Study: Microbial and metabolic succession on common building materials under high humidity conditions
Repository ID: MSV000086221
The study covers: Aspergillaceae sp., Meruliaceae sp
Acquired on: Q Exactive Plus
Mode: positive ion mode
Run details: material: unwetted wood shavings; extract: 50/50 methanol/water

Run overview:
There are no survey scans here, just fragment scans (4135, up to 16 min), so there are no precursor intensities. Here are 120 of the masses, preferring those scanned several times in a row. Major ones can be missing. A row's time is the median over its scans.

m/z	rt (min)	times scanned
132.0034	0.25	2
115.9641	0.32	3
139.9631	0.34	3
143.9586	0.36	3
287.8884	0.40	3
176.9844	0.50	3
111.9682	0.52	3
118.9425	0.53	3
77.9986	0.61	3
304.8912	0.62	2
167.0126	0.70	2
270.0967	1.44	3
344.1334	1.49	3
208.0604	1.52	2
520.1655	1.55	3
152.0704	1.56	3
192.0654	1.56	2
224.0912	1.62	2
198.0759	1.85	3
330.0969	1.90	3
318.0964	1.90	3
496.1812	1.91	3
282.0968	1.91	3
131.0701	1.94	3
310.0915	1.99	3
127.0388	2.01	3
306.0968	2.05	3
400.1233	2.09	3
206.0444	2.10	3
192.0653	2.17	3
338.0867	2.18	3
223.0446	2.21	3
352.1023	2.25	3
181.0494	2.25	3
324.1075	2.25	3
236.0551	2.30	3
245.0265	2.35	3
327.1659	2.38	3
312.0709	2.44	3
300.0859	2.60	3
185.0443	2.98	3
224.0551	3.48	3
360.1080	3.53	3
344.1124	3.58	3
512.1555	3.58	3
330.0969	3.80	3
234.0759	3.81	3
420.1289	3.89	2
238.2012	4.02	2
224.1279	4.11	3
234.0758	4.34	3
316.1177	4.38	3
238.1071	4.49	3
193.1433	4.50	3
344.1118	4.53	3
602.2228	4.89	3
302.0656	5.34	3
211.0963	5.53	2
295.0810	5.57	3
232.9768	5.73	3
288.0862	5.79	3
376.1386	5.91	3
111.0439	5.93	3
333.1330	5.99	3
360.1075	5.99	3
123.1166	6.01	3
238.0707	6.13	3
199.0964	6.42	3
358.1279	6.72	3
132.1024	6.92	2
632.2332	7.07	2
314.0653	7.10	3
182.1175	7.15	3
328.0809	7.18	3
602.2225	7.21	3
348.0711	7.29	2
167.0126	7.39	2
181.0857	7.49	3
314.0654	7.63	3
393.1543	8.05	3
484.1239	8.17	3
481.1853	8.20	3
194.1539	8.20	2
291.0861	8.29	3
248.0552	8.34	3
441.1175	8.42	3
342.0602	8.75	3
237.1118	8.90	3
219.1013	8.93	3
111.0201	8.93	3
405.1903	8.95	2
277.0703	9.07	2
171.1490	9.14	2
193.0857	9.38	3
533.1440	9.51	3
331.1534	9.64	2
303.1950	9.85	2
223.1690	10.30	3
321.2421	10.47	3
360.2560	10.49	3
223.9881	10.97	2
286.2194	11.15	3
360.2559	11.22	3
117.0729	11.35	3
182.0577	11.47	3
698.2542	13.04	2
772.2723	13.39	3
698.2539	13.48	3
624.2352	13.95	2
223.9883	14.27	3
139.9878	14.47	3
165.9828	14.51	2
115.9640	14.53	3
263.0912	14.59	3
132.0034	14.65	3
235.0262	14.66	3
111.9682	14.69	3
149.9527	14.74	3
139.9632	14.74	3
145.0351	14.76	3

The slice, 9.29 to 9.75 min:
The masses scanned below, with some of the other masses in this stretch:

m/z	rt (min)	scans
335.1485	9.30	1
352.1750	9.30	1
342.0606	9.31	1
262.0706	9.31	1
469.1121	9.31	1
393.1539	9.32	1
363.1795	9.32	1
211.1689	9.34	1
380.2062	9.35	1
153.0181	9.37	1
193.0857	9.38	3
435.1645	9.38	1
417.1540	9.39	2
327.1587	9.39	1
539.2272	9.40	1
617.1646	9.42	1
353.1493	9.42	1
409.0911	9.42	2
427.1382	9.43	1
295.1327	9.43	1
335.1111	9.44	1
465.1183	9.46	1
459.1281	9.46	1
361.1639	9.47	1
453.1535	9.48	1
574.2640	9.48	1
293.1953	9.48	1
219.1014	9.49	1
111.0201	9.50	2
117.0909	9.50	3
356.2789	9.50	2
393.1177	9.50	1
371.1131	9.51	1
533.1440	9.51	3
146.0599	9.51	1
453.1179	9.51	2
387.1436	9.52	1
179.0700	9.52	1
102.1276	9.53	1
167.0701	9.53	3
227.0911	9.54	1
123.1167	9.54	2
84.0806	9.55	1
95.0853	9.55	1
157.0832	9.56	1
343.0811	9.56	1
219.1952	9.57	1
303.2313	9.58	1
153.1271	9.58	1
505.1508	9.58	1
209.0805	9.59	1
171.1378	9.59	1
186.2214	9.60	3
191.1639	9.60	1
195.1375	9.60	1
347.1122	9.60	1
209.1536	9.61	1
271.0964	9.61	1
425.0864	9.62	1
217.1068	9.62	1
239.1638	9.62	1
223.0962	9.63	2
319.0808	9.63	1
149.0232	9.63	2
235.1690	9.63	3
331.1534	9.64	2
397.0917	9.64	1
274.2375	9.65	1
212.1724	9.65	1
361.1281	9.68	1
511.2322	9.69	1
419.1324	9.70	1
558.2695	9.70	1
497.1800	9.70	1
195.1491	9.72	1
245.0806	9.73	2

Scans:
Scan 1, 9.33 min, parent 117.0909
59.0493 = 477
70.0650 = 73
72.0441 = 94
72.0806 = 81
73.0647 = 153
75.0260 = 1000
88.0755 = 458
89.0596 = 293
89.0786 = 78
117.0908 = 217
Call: Tentative composition C6H13O2+.

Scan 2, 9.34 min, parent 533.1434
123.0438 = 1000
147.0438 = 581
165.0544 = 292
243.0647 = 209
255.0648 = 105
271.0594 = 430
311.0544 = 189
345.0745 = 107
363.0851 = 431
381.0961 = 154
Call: Likely formula C29H24O10 ([M+H]+, ion C29H25O10+).
Peak formulas, by exact mass: 123.0438 C7H7O2+; 147.0438 C9H7O2+; 165.0544 C9H9O3+; 243.0647 C14H11O4+; 255.0648 C15H11O4+; 271.0594 C15H11O5+; 311.0544 C17H11O6+; 345.0745 C21H13O5+ (loss of C8H12O5); 363.0851 C21H15O6+ (loss of C8H10O4); 381.0961 C21H17O7+ (loss of C8H8O3)
Candidates for C29H24O10 [M+H]+, with the chance of each: Oc1cc(O)cc(C2c3c(O)cc4c(c3OC2c2ccc(O)c(O)c2)CC(O)C(c2ccc(O)c(O)c2)O4)c1 (in silico), p=0.05; jezonocinol A, Oc1cc(O)cc(C2c3c(cc(O)c4c3OC(c3ccc(O)c(O)c3)C(O)C4)OC2c2ccc(O)c(O)c2)c1, p=0.04; Oc1cc(O)cc(C2c3c(cc4c(c3O)CC(O)C(c3ccc(O)c(O)c3)O4)OC2c2ccc(O)c(O)c2)c1 (in silico), p=0.04; none of these, p=0.87

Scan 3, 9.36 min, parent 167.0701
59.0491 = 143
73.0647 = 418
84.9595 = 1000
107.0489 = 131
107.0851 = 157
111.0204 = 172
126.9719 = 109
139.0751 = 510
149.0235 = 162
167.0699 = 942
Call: Likely formula C9H10O3 ([M+H]+, ion C9H11O3+).

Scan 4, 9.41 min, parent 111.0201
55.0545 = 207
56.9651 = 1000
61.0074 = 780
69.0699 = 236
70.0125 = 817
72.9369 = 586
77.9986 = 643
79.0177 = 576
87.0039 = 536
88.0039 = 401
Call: No confident formula. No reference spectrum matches.

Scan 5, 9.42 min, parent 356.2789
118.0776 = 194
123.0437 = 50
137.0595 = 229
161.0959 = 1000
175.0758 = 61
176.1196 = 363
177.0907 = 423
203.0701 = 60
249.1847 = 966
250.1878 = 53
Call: Tentatively 1,4-bis(2-tert-butylperoxypropan-2-yl)benzene, CC(C)(C)OOC(C)(C)c1ccc(C(C)(C)OOC(C)(C)C)cc1 (C20H34O4, [M+NH4]+).
Peak formulas, by exact mass: 118.0776 C9H10+•; 123.0437 C7H7O2+; 137.0595 C8H9O2+; 161.0959 C11H13O+; 175.0758 C11H11O2+; 176.1196 C12H16O+•; 177.0907 C11H13O2+
Candidates for C20H34O4 [M+NH4]+, with the chance of each: 1,4-bis(2-tert-butylperoxypropan-2-yl)benzene, CC(C)(C)OOC(C)(C)c1ccc(C(C)(C)OOC(C)(C)C)cc1, p=0.56; none of these, p=0.44

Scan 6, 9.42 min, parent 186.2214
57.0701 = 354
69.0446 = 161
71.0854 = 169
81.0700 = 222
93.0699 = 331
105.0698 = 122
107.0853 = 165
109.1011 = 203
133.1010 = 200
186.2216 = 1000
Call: Ion formula C12H28N+; adduct and structure open.

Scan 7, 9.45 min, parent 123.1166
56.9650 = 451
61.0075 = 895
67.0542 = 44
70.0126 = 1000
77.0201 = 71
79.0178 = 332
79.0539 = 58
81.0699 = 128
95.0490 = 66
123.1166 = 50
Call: Tentative composition C9H15+. Possibly formed in the source. Much of the strong signal is not assigned to this ion.

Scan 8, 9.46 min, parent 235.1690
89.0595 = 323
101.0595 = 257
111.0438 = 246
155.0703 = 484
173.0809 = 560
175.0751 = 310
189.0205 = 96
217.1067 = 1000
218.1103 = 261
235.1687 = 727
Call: Likely formula C15H22O2 ([M+H]+, ion C15H23O2+). Much of the strong signal is not assigned to this ion.

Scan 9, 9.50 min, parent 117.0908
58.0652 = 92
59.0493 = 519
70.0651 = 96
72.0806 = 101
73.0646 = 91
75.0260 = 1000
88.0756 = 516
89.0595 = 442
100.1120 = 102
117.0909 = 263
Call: Tentative composition C6H13O2+.

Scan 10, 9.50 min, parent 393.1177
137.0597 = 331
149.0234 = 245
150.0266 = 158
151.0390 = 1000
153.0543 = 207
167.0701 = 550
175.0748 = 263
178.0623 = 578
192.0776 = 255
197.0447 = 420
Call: Likely formula C19H20O9 ([M+H]+, ion C19H21O9+).
Peak formulas, by exact mass: 137.0597 C8H9O2+; 149.0234 C8H5O3+; 151.0390 C8H7O3+; 153.0543 C8H9O3+; 167.0701 C9H11O3+; 175.0748 C11H11O2+; 178.0623 C10H10O3+•; 192.0776 C11H12O3+•; 197.0447 C9H9O5+ (loss of C10H12O4)

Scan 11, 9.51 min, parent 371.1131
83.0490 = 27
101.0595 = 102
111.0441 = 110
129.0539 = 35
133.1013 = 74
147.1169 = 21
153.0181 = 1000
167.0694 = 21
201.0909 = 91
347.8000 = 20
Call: Tentative composition C20H19O7+. A better scan would help confirm this.
Peak formulas, by exact mass: 101.0595 C5H9O2+; 111.0441 C6H7O2+; 133.1013 C10H13+; 153.0181 C7H5O4+; 201.0909 C13H13O2+ (loss of C7H6O5)

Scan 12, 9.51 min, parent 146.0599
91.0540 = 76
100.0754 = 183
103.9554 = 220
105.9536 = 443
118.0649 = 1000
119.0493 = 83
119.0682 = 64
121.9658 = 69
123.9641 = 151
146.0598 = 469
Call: Ion formula C9H8NO+; adduct and structure open.
Peak formulas, by exact mass: 91.0540 C7H7+ (loss of C2HNO); 118.0649 C8H8N+ (loss of CO); 119.0493 C8H7O+ (loss of HCN); 146.0598 precursor

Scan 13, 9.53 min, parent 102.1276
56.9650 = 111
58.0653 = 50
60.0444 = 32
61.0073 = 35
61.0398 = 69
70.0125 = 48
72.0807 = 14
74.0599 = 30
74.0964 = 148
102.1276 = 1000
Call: Tentatively Triethylamine, CCN(CC)CC (C6H15N, [M+H]+).

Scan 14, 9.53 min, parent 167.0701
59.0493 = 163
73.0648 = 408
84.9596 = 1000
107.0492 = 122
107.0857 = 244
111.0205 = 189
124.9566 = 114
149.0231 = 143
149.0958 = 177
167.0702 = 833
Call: Likely formula C9H10O3 ([M+H]+, ion C9H11O3+).

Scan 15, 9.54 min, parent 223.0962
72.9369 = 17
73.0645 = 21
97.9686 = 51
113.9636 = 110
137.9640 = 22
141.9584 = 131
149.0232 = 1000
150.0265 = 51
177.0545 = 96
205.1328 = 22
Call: Tentatively Diethyl phthalate, CCOC(=O)c1ccccc1C(=O)OCC (C12H14O4, [M+H]+). Class: Benzene and substituted derivatives.
Peak formulas, by exact mass: 149.0232 C8H5O3+ (loss of C4H10O); 177.0545 C10H9O3+ (loss of C2H6O)
Candidates for C12H14O4 [M+H]+, with the chance of each: Diethyl phthalate, CCOC(=O)c1ccccc1C(=O)OCC, p=0.63; none of these, p=0.37

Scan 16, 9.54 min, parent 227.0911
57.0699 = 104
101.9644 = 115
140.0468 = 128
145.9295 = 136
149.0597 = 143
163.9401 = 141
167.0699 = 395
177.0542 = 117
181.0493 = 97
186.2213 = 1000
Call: Likely formula C11H14O5 ([M+H]+, ion C11H15O5+). Much of the strong signal is not assigned to this ion.

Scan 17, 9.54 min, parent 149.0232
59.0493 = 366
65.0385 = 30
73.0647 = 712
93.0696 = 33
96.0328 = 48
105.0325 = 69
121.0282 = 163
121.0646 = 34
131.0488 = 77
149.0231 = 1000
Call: Tentative composition C8H5O3+. Possibly formed in the source.

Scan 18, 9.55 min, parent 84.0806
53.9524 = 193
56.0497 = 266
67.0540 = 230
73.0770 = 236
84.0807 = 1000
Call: Likely formula C5H9N ([M+H]+, ion C5H10N+).
Peak formulas, by exact mass: 56.0497 C3H6N+ (loss of C2H4); 67.0540 C5H7+ (loss of NH3); 84.0807 precursor
Candidates for C5H9N [M+H]+, with the chance of each: Tetrahydropyridine, C1=CNCCC1, p=0.15; 2-methyl-1-pyrroline, CC1=NCCC1, p=0.04; 2,4-dimethyl-1,2-dihydroazete, CC1=CC(C)N1, p=0.04; none of these, p=0.77

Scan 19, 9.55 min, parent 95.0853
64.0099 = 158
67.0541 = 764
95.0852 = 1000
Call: Ion formula C7H11+; adduct and structure open. A better scan would help confirm this.
Peak formulas, by exact mass: 67.0541 C5H7+ (loss of C2H4); 95.0852 precursor

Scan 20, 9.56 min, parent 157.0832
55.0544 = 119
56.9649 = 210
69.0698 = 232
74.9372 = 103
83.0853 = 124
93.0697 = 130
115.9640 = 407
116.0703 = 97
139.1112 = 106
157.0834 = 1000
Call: Tentative composition C6H14NaO3+. This spectrum alone may not be enough to confirm it.

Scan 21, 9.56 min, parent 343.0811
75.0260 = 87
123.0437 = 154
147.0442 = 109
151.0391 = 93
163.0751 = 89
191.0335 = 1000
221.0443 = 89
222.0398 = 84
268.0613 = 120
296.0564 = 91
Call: Likely formula C18H14O7 ([M+H]+, ion C18H15O7+). Class: Flavonoids.
Peak formulas, by exact mass: 123.0437 C7H7O2+; 147.0442 C9H7O2+ (loss of C9H8O5); 151.0391 C8H7O3+ (loss of C10H8O4); 163.0751 C10H11O2+ (loss of C8H4O5); 191.0335 C10H7O4+ (loss of C8H8O3); 221.0443 C11H9O5+ (loss of C7H6O2)
Candidates for C18H14O7 [M+H]+, with the chance of each: O=c1ccc2c(O)cc3c(c2o1)CC(O)C(c1ccc(O)c(O)c1)O3, p=0.10; Phyllocoumarin, O=c1ccc2c3c(c(O)cc2o1)CC(O)C(c1ccc(O)c(O)c1)O3, p=0.05; O=c1ccoc2cc(O)c3c(c12)OC(c1ccc(O)c(O)c1)C(O)C3, p=0.04; none of these, p=0.81

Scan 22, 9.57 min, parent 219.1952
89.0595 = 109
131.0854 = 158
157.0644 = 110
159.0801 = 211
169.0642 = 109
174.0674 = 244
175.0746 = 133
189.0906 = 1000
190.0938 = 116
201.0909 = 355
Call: Tentative composition C12H27O3+. Much of the strong signal is not assigned to this ion.

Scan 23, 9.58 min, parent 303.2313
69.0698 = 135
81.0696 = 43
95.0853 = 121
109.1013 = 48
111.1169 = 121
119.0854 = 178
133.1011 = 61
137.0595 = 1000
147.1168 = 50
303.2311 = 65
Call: Ion formula C20H31O2+; adduct and structure open.
Peak formulas, by exact mass: 69.0698 C5H9+; 81.0696 C6H9+; 95.0853 C7H11+; 109.1013 C8H13+ (loss of C12H18O2); 111.1169 C8H15+ (loss of C12H16O2); 119.0854 C9H11+ (loss of C11H20O2); 133.1011 C10H13+ (loss of C10H18O2); 137.0595 C8H9O2+ (loss of C12H22); 147.1168 C11H15+ (loss of C9H16O2); 303.2311 precursor

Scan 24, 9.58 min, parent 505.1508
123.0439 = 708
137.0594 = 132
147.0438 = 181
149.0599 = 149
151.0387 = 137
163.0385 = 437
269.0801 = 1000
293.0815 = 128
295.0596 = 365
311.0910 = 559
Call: Likely formula C28H24O9 ([M+H]+, ion C28H25O9+).
Peak formulas, by exact mass: 123.0439 C7H7O2+; 137.0594 C8H9O2+; 147.0438 C9H7O2+; 149.0599 C9H9O2+; 151.0387 C8H7O3+; 163.0385 C9H7O3+; 269.0801 C16H13O4+; 293.0815 C18H13O4+; 295.0596 C17H11O5+; 311.0910 C18H15O5+ (loss of C10H10O4)

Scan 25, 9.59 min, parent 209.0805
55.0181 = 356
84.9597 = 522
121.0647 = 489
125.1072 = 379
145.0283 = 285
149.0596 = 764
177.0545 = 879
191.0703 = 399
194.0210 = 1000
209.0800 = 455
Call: Likely formula C11H12O4 ([M+H]+, ion C11H13O4+).
Peak formulas, by exact mass: 55.0181 C3H3O+ (loss of C8H10O3); 121.0647 C8H9O+ (loss of C3H4O3); 145.0283 C9H5O2+; 149.0596 C9H9O2+ (loss of C2H4O2); 177.0545 C10H9O3+ (loss of CH4O); 191.0703 C11H11O3+ (loss of H2O); 209.0800 precursor
Candidates for C11H12O4 [M+H]+, with the chance of each: Sinapaldehyde, COc1cc(C=CC=O)cc(OC)c1O, p=0.34; COC(=O)C1=CC2OC1(C)C1(CC1)C2=O, p=0.06; none of these, p=0.60

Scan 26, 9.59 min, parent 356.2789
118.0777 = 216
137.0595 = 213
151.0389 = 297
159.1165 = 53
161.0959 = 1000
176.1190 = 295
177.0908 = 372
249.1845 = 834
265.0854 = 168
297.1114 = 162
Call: Tentatively 1,4-bis(2-tert-butylperoxypropan-2-yl)benzene, CC(C)(C)OOC(C)(C)c1ccc(C(C)(C)OOC(C)(C)C)cc1 (C20H34O4, [M+NH4]+).
Peak formulas, by exact mass: 118.0777 C9H10+•; 137.0595 C8H9O2+; 151.0389 C8H7O3+; 159.1165 C12H15+; 161.0959 C11H13O+; 176.1190 C12H16O+•; 177.0908 C11H13O2+
Candidates for C20H34O4 [M+NH4]+, with the chance of each: 1,4-bis(2-tert-butylperoxypropan-2-yl)benzene, CC(C)(C)OOC(C)(C)c1ccc(C(C)(C)OOC(C)(C)C)cc1, p=0.55; none of these, p=0.45

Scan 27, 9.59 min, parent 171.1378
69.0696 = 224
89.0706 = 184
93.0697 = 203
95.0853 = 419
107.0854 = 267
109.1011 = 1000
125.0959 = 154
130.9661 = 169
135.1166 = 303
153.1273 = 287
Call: Likely formula C10H18O2 ([M+H]+, ion C10H19O2+).
Peak formulas, by exact mass: 69.0696 C5H9+ (loss of C5H10O2); 93.0697 C7H9+; 95.0853 C7H11+ (loss of C3H8O2); 107.0854 C8H11+; 109.1011 C8H13+ (loss of C2H6O2); 125.0959 C8H13O+ (loss of C2H6O); 135.1166 C10H15+ (loss of 2 H2O); 153.1273 C10H17O+ (loss of H2O)

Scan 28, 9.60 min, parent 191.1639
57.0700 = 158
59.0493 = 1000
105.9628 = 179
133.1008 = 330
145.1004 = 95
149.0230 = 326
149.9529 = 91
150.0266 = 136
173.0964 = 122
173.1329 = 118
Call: Likely formula C10H22O3 ([M+H]+, ion C10H23O3+). Much of the strong signal is not assigned to this ion.

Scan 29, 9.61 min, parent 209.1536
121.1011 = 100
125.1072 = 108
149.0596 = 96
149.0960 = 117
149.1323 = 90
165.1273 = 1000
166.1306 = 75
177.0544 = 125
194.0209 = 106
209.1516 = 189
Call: Ion formula C13H21O2+; adduct and structure open.
Peak formulas, by exact mass: 121.1011 C9H13+ (loss of C4H8O2); 149.0960 C10H13O+ (loss of C3H8O); 149.1323 C11H17+ (loss of C2H4O2); 165.1273 C11H17O+ (loss of C2H4O); 209.1516 precursor

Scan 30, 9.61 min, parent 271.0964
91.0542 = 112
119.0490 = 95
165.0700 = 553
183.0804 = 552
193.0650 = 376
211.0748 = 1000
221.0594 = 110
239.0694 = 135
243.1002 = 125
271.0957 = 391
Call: Tentatively COc1cc(C=Cc2ccc(O)c(C=O)c2)ccc1O or a related isomer (C16H14O4, [M+H]+).
Peak formulas, by exact mass: 91.0542 C7H7+ (loss of C9H8O4); 119.0490 C8H7O+ (loss of C8H8O3); 165.0700 C13H9+ (loss of C3H6O4); 183.0804 C13H11O+ (loss of C3H4O3); 193.0650 C14H9O+ (loss of C2H6O3); 211.0748 C14H11O2+ (loss of C2H4O2); 221.0594 C15H9O2+; 239.0694 C15H11O3+ (loss of CH4O); 243.1002 C15H15O3+ (loss of CO); 271.0957 precursor
Candidates for C16H14O4 [M+H]+, with the chance of each: COc1cc(C=Cc2ccc(O)c(C=O)c2)ccc1O, p=0.34; COc1cc(C=Cc2ccc(O)cc2)cc(C=O)c1O (in silico), p=0.03; none of these, p=0.63

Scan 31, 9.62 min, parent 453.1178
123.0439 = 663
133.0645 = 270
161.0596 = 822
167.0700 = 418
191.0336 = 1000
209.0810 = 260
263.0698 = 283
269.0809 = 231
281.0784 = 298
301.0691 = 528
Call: Likely formula C24H20O9 ([M+H]+, ion C24H21O9+).
Peak formulas, by exact mass: 123.0439 C7H7O2+; 133.0645 C9H9O+; 161.0596 C10H9O2+; 167.0700 C9H11O3+; 191.0336 C10H7O4+; 209.0810 C11H13O4+; 263.0698 C17H11O3+ (loss of C7H10O6); 269.0809 C16H13O4+ (loss of C8H8O5); 301.0691 C16H13O6+ (loss of C8H8O3)
Candidates for C24H20O9 [M+H]+, with the chance of each: Cinchonain-Ib, O=C1CC(c2ccc(O)c(O)c2)c2c(cc(O)c3c2OC(c2ccc(O)c(O)c2)C(O)C3)O1, p=0.34; cinchonain Id, O=C1CC(c2ccc(O)c(O)c2)c2c(O)cc3c(c2O1)CC(O)C(c1ccc(O)c(O)c1)O3, p=0.11; O=C1CC(c2ccc(O)c(O)c2)c2c(cc3c(c2O)CC(O)C(c2ccc(O)c(O)c2)O3)O1, p=0.03; none of these, p=0.52

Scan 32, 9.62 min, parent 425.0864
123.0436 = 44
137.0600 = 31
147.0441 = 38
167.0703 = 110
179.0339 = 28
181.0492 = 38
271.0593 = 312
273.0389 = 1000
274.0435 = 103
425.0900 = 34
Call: Likely formula C22H16O9 ([M+H]+, ion C22H17O9+). Class: Flavonoids.
Peak formulas, by exact mass: 123.0436 C7H7O2+; 271.0593 C15H11O5+ (loss of C7H6O4); 273.0389 C14H9O6+ (loss of C8H8O3); 425.0900 precursor
Candidates for C22H16O9 [M+H]+, with the chance of each: O=c1oc2cc(O)c3c(c2c2cc(O)c(O)cc12)OC(c1ccc(O)c(O)c1)C(O)C3, p=0.35; none of these, p=0.65

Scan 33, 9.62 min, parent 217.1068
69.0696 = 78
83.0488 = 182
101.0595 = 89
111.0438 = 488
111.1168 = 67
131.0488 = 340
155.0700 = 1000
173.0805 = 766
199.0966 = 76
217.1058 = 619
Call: Tentatively Lactone G (AA-DEG), O=C1CCCCC(=O)OCCOCCO1 (C10H16O5, [M+H]+).
Peak formulas, by exact mass: 69.0696 C5H9+ (loss of C5H8O5); 83.0488 C5H7O+ (loss of C5H10O4); 101.0595 C5H9O2+ (loss of C5H8O3); 111.0438 C6H7O2+ (loss of C4H10O3); 111.1168 C8H15+ (loss of C2H2O5); 131.0488 C9H7O+; 155.0700 C8H11O3+ (loss of C2H6O2); 173.0805 C8H13O4+ (loss of C2H4O); 199.0966 C10H15O4+ (loss of H2O); 217.1058 precursor
Candidates for C10H16O5 [M+H]+, with the chance of each: Lactone G (AA-DEG), O=C1CCCCC(=O)OCCOCCO1, p=0.61; none of these, p=0.39

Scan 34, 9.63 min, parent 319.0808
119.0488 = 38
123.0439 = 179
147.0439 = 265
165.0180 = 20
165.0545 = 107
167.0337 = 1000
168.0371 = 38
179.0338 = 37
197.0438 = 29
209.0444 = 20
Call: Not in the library, but it fragments like 3`,4,4`,5,7-Pentahydroxyflavan (Oc1cc(O)c2c(c1)OC(c1ccc(O)c(O)c1)CC2O) offset by +27.9949 = +CO. Likely C16H14O7, observed as [M+H]+. The formula is firmer than the structure.
Peak formulas, by exact mass: 119.0488 C8H7O+; 123.0439 C7H7O2+ (loss of C9H8O5); 147.0439 C9H7O2+ (loss of C7H8O5); 165.0180 C8H5O4+ (loss of C8H10O3); 165.0545 C9H9O3+ (loss of C7H6O4); 167.0337 C8H7O4+ (loss of C8H8O3); 179.0338 C9H7O4+ (loss of C7H8O3)

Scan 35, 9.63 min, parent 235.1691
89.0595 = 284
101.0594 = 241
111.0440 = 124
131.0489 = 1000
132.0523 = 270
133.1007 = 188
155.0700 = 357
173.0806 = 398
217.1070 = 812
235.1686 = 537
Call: Tentative composition C15H23O2+. Much of the strong signal is not assigned to this ion.

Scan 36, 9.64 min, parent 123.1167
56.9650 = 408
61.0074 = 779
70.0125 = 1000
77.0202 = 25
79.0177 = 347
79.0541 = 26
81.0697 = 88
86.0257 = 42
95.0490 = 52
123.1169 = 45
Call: Tentative composition C9H15+. This spectrum alone may not be enough to confirm it. Much of the strong signal is not assigned to this ion.

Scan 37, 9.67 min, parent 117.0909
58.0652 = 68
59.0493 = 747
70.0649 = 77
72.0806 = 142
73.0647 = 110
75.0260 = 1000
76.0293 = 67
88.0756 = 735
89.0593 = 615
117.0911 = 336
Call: Tentative composition C6H13O2+.

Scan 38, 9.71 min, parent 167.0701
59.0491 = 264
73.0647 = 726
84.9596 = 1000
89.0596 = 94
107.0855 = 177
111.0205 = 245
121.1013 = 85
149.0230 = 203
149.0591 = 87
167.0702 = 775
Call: Likely formula C9H10O3 ([M+H]+, ion C9H11O3+).

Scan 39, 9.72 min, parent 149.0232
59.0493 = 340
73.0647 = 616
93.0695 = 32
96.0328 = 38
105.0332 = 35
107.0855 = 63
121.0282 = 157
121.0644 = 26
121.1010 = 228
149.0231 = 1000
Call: Tentative composition C8H5O3+. Possibly formed in the source.

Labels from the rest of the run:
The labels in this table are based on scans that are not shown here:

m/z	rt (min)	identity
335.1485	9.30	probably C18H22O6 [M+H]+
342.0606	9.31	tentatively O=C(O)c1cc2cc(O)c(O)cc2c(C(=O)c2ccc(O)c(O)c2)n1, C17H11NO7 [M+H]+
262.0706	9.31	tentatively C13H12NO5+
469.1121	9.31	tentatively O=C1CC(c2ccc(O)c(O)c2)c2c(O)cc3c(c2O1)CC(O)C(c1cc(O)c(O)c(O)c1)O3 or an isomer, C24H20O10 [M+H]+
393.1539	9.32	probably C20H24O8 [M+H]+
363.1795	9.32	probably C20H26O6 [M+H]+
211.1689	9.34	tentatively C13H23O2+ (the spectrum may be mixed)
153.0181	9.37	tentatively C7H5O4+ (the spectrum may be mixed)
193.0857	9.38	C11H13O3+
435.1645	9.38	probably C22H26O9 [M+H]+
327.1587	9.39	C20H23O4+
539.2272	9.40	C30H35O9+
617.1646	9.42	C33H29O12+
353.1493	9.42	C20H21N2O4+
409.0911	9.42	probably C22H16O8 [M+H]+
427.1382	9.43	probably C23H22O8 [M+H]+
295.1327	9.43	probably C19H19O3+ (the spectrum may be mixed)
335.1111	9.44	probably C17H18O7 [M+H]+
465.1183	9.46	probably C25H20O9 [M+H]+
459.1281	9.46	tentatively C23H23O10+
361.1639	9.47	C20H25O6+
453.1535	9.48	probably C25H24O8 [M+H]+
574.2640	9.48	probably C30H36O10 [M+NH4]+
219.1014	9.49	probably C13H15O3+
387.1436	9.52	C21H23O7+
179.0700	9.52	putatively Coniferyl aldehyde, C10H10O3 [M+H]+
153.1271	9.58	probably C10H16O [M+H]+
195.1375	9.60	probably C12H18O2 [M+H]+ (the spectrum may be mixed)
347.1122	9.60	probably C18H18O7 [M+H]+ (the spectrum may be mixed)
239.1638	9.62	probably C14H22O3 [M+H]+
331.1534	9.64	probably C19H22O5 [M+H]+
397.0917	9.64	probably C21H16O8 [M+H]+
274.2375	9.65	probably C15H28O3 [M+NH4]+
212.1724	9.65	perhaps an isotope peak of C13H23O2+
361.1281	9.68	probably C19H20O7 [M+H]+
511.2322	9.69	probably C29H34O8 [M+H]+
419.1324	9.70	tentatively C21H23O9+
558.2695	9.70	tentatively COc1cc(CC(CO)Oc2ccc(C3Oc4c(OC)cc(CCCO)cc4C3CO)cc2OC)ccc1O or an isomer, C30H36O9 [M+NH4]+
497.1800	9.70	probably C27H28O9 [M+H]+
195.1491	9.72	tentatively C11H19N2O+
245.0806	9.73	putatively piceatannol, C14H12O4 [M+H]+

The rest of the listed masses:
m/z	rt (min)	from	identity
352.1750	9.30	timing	probably [M+NH4]+ of the molecule that gives 335.1485 (C18H22O6)
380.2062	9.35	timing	probably [M+NH4]+ of the molecule that gives 363.1795 (C20H26O6)
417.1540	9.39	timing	probably [M+H-H2O]+ of the molecule that gives 435.1645 (C22H26O9)
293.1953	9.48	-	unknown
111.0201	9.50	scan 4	unknown
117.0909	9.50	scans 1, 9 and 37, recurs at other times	tentatively C6H13O2+ (perhaps background, or a peak's tail)
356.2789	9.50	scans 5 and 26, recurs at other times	tentatively 1,4-bis(2-tert-butylperoxypropan-2-yl)benzene, C20H34O4 [M+NH4]+, usually a lab contaminant (perhaps background, or a peak's tail)
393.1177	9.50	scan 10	probably C19H20O9 [M+H]+
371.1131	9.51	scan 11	tentatively C20H19O7+
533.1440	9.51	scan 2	probably C29H24O10 [M+H]+
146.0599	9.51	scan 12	C9H8NO+
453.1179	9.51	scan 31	probably C24H20O9 [M+H]+
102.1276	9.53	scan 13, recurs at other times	tentatively Triethylamine, C6H15N [M+H]+, usually a lab contaminant (perhaps background, or a peak's tail)
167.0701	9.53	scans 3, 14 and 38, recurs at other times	probably C9H10O3 [M+H]+ (perhaps background, or a peak's tail)
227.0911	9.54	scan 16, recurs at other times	probably C11H14O5 [M+H]+ (the spectrum may be mixed) (perhaps background, or a peak's tail)
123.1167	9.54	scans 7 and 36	tentatively C9H15+ (the spectrum may be mixed)
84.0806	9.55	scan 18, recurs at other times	probably C5H9N [M+H]+ (perhaps background, or a peak's tail)
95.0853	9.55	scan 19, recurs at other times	probably C7H11+ (perhaps background, or a peak's tail)
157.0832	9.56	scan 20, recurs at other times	tentatively C6H14NaO3+ (perhaps background, or a peak's tail)
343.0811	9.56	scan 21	probably C18H14O7 [M+H]+
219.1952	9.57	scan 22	tentatively C12H27O3+ (the spectrum may be mixed)
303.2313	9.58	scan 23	C20H31O2+
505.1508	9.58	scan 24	probably C28H24O9 [M+H]+
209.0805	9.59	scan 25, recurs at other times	probably C11H12O4 [M+H]+ (perhaps background, or a peak's tail)
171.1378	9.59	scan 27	probably C10H18O2 [M+H]+
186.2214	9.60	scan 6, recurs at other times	probably C12H28N+ (perhaps background, or a peak's tail)
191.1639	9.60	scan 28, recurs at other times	probably C10H22O3 [M+H]+ (the spectrum may be mixed) (perhaps background, or a peak's tail)
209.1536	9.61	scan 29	C13H21O2+
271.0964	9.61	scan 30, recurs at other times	tentatively COc1cc(C=Cc2ccc(O)c(C=O)c2)ccc1O or an isomer, C16H14O4 [M+H]+ (perhaps background, or a peak's tail)
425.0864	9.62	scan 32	probably C22H16O9 [M+H]+
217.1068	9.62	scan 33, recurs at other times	tentatively Lactone G (AA-DEG), C10H16O5 [M+H]+, usually a lab contaminant (perhaps background, or a peak's tail)
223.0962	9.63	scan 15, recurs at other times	tentatively Diethyl phthalate, C12H14O4 [M+H]+, usually a lab contaminant (perhaps background, or a peak's tail)
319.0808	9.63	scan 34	probably C16H14O7 [M+H]+
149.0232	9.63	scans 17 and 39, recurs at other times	tentatively C8H5O3+ (perhaps background, or a peak's tail)
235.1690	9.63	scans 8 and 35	probably C15H22O2 [M+H]+ (the spectrum may be mixed)

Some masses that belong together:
- At 9.30 min, 2 masses probably come from one molecule, C18H22O6: 335.1485 [M+H]+ and 352.1750 [M+NH4]+.
- At 9.32 min, 2 masses probably come from one molecule, C20H26O6: 363.1795 [M+H]+ and 380.2062 [M+NH4]+.
- At 9.38 min, 2 masses probably come from one molecule, C22H26O9: 435.1645 [M+H]+ and 417.1540 [M+H-H2O]+.